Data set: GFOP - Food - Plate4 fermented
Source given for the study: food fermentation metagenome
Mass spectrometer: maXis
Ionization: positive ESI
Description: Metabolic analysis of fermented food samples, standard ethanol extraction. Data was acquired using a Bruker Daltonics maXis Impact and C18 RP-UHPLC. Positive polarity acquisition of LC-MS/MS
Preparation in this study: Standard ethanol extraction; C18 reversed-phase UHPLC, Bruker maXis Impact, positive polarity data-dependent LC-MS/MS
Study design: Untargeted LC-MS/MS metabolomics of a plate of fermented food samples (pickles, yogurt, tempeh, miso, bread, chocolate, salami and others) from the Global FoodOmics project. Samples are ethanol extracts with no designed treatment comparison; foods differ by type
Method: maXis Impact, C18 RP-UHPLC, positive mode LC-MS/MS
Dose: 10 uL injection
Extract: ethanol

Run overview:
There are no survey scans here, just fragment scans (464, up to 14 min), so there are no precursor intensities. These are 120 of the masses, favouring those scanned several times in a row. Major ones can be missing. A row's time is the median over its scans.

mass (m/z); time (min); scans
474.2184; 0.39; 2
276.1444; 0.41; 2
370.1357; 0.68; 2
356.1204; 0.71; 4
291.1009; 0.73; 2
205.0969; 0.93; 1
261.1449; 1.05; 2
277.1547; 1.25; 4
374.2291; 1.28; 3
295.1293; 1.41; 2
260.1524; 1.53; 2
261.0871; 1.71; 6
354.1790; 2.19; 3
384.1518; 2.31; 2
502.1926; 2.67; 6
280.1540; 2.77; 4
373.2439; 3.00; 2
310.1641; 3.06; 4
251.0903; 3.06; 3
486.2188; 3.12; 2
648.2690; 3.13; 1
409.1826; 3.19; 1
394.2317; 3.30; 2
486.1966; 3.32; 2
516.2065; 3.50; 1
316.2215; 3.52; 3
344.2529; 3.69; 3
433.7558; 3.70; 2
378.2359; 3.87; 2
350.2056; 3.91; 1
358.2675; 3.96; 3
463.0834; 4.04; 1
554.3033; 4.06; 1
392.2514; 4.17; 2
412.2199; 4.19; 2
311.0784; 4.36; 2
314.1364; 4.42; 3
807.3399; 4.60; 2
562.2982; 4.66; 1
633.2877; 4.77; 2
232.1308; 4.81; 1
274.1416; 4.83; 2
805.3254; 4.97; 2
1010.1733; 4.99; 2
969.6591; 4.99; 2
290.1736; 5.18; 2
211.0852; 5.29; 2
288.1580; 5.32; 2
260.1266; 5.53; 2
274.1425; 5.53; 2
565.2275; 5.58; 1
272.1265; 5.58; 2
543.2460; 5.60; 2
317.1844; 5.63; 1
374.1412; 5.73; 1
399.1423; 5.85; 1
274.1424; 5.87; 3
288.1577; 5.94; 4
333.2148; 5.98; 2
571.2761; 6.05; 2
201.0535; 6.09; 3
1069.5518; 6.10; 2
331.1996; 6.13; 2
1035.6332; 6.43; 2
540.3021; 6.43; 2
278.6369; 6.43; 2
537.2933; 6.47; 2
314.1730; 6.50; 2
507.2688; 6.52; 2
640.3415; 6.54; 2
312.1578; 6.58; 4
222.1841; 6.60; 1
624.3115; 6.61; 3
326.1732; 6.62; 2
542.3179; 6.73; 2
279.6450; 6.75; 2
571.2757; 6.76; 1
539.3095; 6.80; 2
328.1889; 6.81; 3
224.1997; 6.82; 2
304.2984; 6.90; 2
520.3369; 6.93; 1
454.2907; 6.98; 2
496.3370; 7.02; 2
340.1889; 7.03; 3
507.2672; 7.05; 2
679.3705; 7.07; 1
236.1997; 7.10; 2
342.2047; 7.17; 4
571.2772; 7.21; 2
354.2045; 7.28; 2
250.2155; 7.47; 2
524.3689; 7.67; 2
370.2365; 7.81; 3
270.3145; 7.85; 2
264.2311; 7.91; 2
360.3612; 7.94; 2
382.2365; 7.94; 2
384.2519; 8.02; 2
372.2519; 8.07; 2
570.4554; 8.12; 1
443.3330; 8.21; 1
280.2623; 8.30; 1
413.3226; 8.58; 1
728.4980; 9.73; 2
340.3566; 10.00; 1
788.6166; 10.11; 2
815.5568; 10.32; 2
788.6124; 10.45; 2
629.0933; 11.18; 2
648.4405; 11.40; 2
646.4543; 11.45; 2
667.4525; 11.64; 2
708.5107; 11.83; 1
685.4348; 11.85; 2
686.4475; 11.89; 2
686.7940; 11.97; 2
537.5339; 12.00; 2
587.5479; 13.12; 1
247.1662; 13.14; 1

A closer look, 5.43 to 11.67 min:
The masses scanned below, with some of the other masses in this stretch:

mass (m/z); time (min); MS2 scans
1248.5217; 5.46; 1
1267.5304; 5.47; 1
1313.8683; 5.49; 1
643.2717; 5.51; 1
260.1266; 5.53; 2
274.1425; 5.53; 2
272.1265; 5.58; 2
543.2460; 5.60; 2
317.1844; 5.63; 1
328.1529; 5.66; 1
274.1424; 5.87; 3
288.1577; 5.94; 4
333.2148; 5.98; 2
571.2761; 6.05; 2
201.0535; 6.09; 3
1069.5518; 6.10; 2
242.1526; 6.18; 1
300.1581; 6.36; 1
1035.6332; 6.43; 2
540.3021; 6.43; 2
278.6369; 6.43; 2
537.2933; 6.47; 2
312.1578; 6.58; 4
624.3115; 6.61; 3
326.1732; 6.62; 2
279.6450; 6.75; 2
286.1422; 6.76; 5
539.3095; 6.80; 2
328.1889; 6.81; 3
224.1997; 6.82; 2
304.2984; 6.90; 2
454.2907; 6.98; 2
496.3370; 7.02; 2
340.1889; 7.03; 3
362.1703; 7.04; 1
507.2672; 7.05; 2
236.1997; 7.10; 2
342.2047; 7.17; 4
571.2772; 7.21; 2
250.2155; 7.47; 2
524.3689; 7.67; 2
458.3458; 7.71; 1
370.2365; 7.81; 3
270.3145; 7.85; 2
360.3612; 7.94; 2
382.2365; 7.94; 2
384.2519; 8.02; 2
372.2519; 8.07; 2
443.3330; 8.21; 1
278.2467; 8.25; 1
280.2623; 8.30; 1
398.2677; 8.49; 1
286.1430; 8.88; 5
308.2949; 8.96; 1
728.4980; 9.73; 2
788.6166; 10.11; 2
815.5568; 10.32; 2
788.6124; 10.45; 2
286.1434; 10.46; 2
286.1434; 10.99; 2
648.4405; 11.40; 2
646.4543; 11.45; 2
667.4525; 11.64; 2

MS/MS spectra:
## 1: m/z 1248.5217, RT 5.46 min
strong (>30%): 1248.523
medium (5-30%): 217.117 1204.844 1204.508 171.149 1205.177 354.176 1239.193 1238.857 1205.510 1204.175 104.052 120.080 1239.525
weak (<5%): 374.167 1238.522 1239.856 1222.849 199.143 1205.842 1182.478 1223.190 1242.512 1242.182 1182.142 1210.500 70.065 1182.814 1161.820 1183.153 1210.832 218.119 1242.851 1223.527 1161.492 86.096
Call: Precursor loses HNCO to 1205.510. Low-mass fragments fit 120.080 C8H10N+, 86.096 C5H12N+, 70.065 C4H8N+. Commonly read as 120.080 (phenylalanine immonium), though other structures fit.

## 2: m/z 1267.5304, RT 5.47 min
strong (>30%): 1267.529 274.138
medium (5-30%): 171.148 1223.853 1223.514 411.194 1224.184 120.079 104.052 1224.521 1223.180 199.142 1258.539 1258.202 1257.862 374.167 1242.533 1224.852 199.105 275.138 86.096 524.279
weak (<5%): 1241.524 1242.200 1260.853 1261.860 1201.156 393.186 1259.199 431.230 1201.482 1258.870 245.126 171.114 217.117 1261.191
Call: Precursor loses HNCO to 1224.521. Low-mass fragments fit 86.096 C5H12N+.

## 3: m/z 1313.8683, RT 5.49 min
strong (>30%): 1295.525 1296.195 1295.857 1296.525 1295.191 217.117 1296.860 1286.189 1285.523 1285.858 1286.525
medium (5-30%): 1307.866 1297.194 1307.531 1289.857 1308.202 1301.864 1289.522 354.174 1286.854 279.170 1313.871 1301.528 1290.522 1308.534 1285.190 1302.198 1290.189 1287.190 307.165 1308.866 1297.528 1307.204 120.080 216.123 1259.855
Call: Precursor loses H2O to 1295.857, HCN to 1286.854. Low-mass fragments fit 120.080 C8H10N+.

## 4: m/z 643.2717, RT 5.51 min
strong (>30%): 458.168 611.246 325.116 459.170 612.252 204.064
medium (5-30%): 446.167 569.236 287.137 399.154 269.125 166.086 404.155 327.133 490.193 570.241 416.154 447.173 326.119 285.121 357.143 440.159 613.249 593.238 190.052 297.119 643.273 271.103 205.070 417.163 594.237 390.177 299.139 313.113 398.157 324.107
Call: [M+H]+ of C35H38N4O8. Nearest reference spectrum Ep-PxB-6, C=CC1=C(C)C(=Cc2[nH]c(C3c4[nH]c(Cc5[nH]c(C=O)c(C)c5CCO)c(C)c4C(=O)C3C(=O)OC)c(CCC(=O)O)c2C)NC1=O; the fit is partial, so an isomer is as likely.
Peaks:
166.086 C9H12NO2+
204.064 C11H10NO3+
271.103 C10H15N4O5+
285.121 C16H17N2O3+
287.137 C16H19N2O3+
297.119 C12H17N4O5+
325.116 C18H17N2O4+
327.133 C18H19N2O4+
357.143 C19H21N2O5+
399.154 C21H23N2O6+
440.159 C26H22N3O4+
446.167 C25H24N3O5+
458.168 C26H24N3O5+
490.193 C27H28N3O6+
569.236 C32H33N4O6+ (loss of C3H6O2)
593.238 C34H33N4O6+
611.246 C34H35N4O7+ (loss of CH4O)
643.273 C35H39N4O8+ (precursor)

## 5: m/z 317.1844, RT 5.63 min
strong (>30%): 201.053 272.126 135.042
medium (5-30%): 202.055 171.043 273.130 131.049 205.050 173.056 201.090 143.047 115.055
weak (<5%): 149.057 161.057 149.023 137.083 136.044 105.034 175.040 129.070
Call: Ion C18H25N2O3+, likely [M+H]+ of C18H24N2O3; structure open. Class: Benzodioxoles.
Peaks:
115.055 C9H7+
131.049 C9H7O+
135.042 C8H7O2+
149.023 C8H5O3+
171.043 C11H7O2+
201.053 C12H9O3+
201.090 C13H13O2+
272.126 C16H18NO3+ (loss of C2H7N)

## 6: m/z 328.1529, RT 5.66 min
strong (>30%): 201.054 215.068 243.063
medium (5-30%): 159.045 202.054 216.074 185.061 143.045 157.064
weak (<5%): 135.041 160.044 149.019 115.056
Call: Composition C19H22NO4+; not identified further.
Peaks:
157.064 C11H9O+
201.054 C12H9O3+
215.068 C13H11O3+
243.063 C14H11O4+ (loss of C5H11N)

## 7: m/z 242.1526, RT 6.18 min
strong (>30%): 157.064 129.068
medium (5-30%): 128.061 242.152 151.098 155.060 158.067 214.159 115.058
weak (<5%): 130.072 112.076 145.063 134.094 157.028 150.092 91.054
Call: Composition C16H20NO+; not identified further. Class: Piperidines.
Peaks:
129.068 C10H9+
157.064 C11H9O+ (loss of C5H11N)
214.159 C15H20N+ (loss of CO)
242.152 C16H20NO+ (precursor)

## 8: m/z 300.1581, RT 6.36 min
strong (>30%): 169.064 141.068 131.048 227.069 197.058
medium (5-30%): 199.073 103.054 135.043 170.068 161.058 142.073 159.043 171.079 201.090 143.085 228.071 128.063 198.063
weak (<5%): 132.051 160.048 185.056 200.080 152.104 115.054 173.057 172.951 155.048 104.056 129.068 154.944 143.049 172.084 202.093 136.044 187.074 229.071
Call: Composition C18H22NO3+; not identified further. Class: Benzodioxoles.
Peaks:
103.054 C8H7+
131.048 C9H7O+
135.043 C8H7O2+
141.068 C11H9+
143.085 C11H11+
159.043 C10H7O2+
161.058 C10H9O2+
169.064 C12H9O+
171.079 C12H11O+
197.058 C13H9O2+
199.073 C13H11O2+
201.090 C13H13O2+ (loss of C5H9NO)
227.069 C14H11O3+ (loss of C4H11N)

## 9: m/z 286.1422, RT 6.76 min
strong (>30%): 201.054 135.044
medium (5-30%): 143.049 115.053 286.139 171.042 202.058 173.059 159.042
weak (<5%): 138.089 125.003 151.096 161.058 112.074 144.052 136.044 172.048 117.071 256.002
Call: Neutral formula C17H19NO3 ([M+H]+); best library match Piperine, SMILES O=C(C=CC=Cc1ccc2c(c1)OCO2)N1CCCCC1. Regioisomers cannot be ruled out by MS2. Compound class: Alkaloids and derivatives.
Peaks:
112.074 C6H10NO+
115.053 C9H7+
117.071 C9H9+
135.044 C8H7O2+
143.049 C10H7O+
159.042 C10H7O2+
173.059 C11H9O2+
201.054 C12H9O3+ (loss of C5H11N)
286.139 C17H20NO3+ (precursor)

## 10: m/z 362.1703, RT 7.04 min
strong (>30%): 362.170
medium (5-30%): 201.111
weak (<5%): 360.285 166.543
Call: Tentatively Dehydropipernonaline, O=C(C=CC=CCCC=Cc1ccc2c(c1)OCO2)N1CCCCC1 (C21H25NO3, [M+Na]+). Class: Benzodioxoles. Another ion of the same compound would help confirm this.

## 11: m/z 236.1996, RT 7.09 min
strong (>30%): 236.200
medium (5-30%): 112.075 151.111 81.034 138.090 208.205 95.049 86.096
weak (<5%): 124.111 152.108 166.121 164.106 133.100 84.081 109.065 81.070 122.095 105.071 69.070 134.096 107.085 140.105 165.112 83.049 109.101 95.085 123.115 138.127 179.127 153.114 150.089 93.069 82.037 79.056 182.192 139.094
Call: Likely the lipid FA 10:2 amide of piperidine (C15H25NO, [M+H]+).
Peaks:
69.070 C5H9+
81.034 C5H5O+
81.070 C6H9+
83.049 C5H7O+
84.081 C5H10N+
86.096 C5H12N+
93.069 C7H9+
95.049 C6H7O+
95.085 C7H11+
105.071 C8H9+
107.085 C8H11+
109.065 C7H9O+
109.101 C8H13+
112.075 C6H10NO+
122.095 C8H12N+
123.115 C9H15+
124.111 C8H14N+
133.100 C10H13+
134.096 C9H12N+
138.090 C8H12NO+ (loss of C7H14)
138.127 C9H16N+ (loss of C6H10O)
140.105 C8H14NO+ (loss of C7H12)
151.111 C10H15O+ (loss of C5H11N)
164.106 C10H14NO+ (loss of C5H12)
166.121 C10H16NO+ (loss of C5H10)
208.205 C14H26N+ (loss of CO)
236.200 C15H26NO+ (precursor)

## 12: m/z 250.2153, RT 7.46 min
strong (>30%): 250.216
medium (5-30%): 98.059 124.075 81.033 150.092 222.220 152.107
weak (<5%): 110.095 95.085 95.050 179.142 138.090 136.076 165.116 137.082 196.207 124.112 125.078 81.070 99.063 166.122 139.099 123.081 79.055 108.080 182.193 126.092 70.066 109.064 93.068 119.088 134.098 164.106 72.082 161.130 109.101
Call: A weak lead: FA 12:2 amide of pyrrolidine, C16H27NO, [M+H]+.
Peaks:
70.066 C4H8N+
79.055 C6H7+
81.033 C5H5O+
81.070 C6H9+
93.068 C7H9+
95.050 C6H7O+
95.085 C7H11+
98.059 C5H8NO+
108.080 C7H10N+
109.064 C7H9O+
109.101 C8H13+
110.095 C7H12N+
123.081 C8H11O+
124.075 C7H10NO+
124.112 C8H14N+
126.092 C7H12NO+
136.076 C8H10NO+
138.090 C8H12NO+
150.092 C9H12NO+
152.107 C9H14NO+ (loss of C7H14)
164.106 C10H14NO+ (loss of C6H14)
166.122 C10H16NO+ (loss of C6H12)
179.142 C12H19O+ (loss of C4H9N)
222.220 C15H28N+ (loss of CO)
250.216 C16H28NO+ (precursor)

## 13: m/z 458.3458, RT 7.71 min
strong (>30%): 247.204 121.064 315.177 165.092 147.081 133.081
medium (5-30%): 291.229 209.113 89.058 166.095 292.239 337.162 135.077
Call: Ion C25H48NO6+, likely [M+NH4]+ of C25H44O6; structure open. Class: Benzene and substituted derivatives. This scan alone may not settle the call.
Possible structures for C25H44O6 [M+NH4]+ (probability):
0.26 CCCCCCC(C)(C)c1ccc(OCCOCCOCCOCCOCCO)cc1
0.13 CCCCCCCCCc1ccc(OCCOCCOCCOCCOCCO)cc1
0.61 other
Peaks:
121.064 C8H9O+
247.204 C17H27O+
315.177 C16H27O6+

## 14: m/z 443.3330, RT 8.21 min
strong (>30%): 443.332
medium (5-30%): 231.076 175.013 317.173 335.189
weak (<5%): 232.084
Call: Ion formula probably C23H48NaO6+. Another ion of the same compound would help confirm this.

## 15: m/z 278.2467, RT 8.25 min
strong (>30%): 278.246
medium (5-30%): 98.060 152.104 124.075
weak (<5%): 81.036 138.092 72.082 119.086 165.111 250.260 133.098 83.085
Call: Ion formula probably C18H32NO+.
Peaks:
83.085 C6H11+
98.060 C5H8NO+
119.086 C9H11+
124.075 C7H10NO+
138.092 C8H12NO+
278.246 C18H32NO+ (precursor)

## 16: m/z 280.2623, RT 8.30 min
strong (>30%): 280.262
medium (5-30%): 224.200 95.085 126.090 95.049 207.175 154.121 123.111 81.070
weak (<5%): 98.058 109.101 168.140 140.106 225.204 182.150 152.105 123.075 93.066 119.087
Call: A weak lead: FA 14:2 amide of isobutylamine, C18H33NO, [M+H]+.
Peaks:
81.070 C6H9+
95.049 C6H7O+
95.085 C7H11+
109.101 C8H13+
126.090 C7H12NO+
140.106 C8H14NO+
152.105 C9H14NO+
154.121 C9H16NO+
224.200 C14H26NO+ (loss of C4H8)
280.262 C18H34NO+ (precursor)

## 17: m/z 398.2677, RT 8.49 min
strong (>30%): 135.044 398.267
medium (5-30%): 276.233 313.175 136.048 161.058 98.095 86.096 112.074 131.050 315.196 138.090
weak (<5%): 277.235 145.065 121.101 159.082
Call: Tentatively O=C(C=CCCCCCCCCC=Cc1ccc2c(c1)OCO2)N1CCCCC1 or a related isomer (C25H35NO3, [M+H]+). Class: Benzodioxoles.
Peaks:
86.096 C5H12N+
98.095 C6H12N+
135.044 C8H7O2+
138.090 C8H12NO+
161.058 C10H9O2+
276.233 C18H30NO+
315.196 C20H27O3+ (loss of C5H9N)
398.267 C25H36NO3+ (precursor)

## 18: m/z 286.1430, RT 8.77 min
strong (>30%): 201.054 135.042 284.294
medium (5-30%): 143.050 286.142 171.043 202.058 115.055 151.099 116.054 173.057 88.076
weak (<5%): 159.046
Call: Low-mass fragments fit 115.055 C9H7+, 88.076 C4H10NO+.

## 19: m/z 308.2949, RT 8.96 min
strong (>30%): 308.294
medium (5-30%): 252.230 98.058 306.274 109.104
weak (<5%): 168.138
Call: A weak lead: FA 16:2 amide of isobutylamine, C20H37NO, [M+H]+.
Peaks:
98.058 C5H8NO+
168.138 C10H18NO+
252.230 C16H30NO+ (loss of C4H8)
308.294 C20H38NO+ (precursor)

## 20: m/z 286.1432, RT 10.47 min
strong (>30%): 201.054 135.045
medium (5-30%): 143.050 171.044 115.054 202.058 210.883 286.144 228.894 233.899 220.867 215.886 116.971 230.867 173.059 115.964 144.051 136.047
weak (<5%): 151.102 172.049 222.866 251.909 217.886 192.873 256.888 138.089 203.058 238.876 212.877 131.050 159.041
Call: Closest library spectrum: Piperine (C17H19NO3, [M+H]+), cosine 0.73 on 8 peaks; too weak to name it. Formula candidates: C17H20NO3+ 0.66. If right, neutral C17H19NO3, [M+H]+. Under C17H20NO3+: peaks explained: 201.054 C12H9O3+, 173.059 C11H9O2+, 171.044 C11H7O2+, 143.050 C10H7O+, 135.045 C8H7O2+, 115.054 C9H7+.

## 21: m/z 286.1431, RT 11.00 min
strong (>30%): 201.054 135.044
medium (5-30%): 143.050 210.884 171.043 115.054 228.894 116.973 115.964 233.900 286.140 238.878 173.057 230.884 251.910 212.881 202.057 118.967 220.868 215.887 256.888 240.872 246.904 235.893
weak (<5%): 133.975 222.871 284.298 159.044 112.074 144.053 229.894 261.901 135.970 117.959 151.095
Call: Composition C17H20NO3+; not identified further. Class: Benzodioxoles. This scan alone may not settle the call.
Peaks:
112.074 C6H10NO+
115.054 C9H7+
135.044 C8H7O2+
143.050 C10H7O+
159.044 C10H7O2+
171.043 C11H7O2+
201.054 C12H9O3+ (loss of C5H11N)
286.140 C17H20NO3+ (precursor)

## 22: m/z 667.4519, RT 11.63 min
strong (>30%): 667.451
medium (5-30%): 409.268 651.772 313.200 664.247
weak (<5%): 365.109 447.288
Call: Ion formula probably C34H68O10P+.
Peaks:
313.200 C17H29O5+
409.268 C20H42O6P+
447.288 C23H44O6P+
667.451 C34H68O10P+ (precursor)

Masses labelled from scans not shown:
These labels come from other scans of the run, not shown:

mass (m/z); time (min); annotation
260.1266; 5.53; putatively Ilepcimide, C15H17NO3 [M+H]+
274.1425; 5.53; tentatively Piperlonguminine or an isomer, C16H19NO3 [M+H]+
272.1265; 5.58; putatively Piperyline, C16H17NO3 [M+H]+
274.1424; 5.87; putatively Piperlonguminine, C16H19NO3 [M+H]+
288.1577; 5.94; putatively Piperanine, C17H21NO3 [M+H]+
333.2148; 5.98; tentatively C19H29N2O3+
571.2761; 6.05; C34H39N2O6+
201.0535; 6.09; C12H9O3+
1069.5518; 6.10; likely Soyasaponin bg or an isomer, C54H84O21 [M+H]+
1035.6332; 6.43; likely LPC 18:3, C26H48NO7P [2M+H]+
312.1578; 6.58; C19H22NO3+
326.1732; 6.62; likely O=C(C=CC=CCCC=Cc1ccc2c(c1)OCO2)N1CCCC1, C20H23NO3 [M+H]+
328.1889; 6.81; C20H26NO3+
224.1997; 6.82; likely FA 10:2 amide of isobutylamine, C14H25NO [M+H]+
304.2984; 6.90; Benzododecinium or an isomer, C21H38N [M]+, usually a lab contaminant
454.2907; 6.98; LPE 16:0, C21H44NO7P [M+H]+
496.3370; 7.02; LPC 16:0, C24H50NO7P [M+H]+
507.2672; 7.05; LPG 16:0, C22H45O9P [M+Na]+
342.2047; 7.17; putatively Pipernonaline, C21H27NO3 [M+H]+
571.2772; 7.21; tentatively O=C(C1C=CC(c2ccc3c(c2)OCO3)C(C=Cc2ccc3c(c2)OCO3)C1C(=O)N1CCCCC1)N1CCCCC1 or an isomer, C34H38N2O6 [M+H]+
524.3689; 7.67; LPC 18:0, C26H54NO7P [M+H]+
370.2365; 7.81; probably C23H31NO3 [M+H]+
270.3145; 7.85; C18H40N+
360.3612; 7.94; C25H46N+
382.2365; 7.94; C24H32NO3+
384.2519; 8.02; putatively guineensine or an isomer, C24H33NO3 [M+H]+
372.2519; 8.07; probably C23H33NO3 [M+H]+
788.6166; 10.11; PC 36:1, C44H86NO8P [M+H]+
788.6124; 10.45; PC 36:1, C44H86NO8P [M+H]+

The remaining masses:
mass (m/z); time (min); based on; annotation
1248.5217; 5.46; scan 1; unassigned
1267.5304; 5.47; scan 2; unassigned
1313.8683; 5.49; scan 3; unassigned
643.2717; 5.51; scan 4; tentatively Ep-PxB-6 or an isomer, C35H38N4O8 [M+H]+
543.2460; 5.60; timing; probably [2M+H]+ of the molecule that gives 272.1265 (putatively Piperyline)
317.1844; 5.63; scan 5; probably C18H24N2O3 [M+H]+
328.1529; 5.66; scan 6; C19H22NO4+
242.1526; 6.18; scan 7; C16H20NO+
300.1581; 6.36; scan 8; C18H22NO3+
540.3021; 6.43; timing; probably [M+Na]+ of the molecule that gives 1035.6332 (likely LPC 18:3)
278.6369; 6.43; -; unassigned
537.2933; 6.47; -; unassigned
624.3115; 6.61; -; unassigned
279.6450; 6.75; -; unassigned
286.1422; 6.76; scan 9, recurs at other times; putatively Piperine, C17H19NO3 [M+H]+ (perhaps background, or a peak's tail)
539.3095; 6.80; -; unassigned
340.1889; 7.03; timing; probably [M+H]+ of the molecule that gives 362.1703 (tentatively Dehydropipernonaline)
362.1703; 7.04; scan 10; tentatively Dehydropipernonaline, C21H25NO3 [M+Na]+
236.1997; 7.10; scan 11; likely FA 10:2 amide of piperidine, C15H25NO [M+H]+
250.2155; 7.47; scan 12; tentatively FA 12:2 amide of pyrrolidine, C16H27NO [M+H]+
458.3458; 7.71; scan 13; probably C25H44O6 [M+NH4]+
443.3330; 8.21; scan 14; tentatively C23H48NaO6+
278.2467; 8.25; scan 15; tentatively C18H32NO+
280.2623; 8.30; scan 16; tentatively FA 14:2 amide of isobutylamine, C18H33NO [M+H]+
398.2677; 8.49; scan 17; tentatively O=C(C=CCCCCCCCCC=Cc1ccc2c(c1)OCO2)N1CCCCC1 or an isomer, C25H35NO3 [M+H]+
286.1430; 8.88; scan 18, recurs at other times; unassigned (perhaps background, or a peak's tail)
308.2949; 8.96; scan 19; tentatively FA 16:2 amide of isobutylamine, C20H37NO [M+H]+
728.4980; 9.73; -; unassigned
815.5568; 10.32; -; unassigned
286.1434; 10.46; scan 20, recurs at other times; unassigned (perhaps background, or a peak's tail)
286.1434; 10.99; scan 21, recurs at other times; probably C17H20NO3+ (perhaps background, or a peak's tail)
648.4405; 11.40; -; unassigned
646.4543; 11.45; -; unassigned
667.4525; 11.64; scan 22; tentatively C34H68O10P+

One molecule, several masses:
- At 5.58 min, 2 masses probably come from one molecule, putatively Piperyline (C16H17NO3): 272.1265 [M+H]+ and 543.2460 [2M+H]+.
- At 6.43 min, 2 masses probably come from one molecule, likely LPC 18:3 (C26H48NO7P): 1035.6332 [2M+H]+ and 540.3021 [M+Na]+.
- At 7.04 min, 2 masses probably come from one molecule, tentatively Dehydropipernonaline (C21H25NO3): 362.1703 [M+Na]+ and 340.1889 [M+H]+.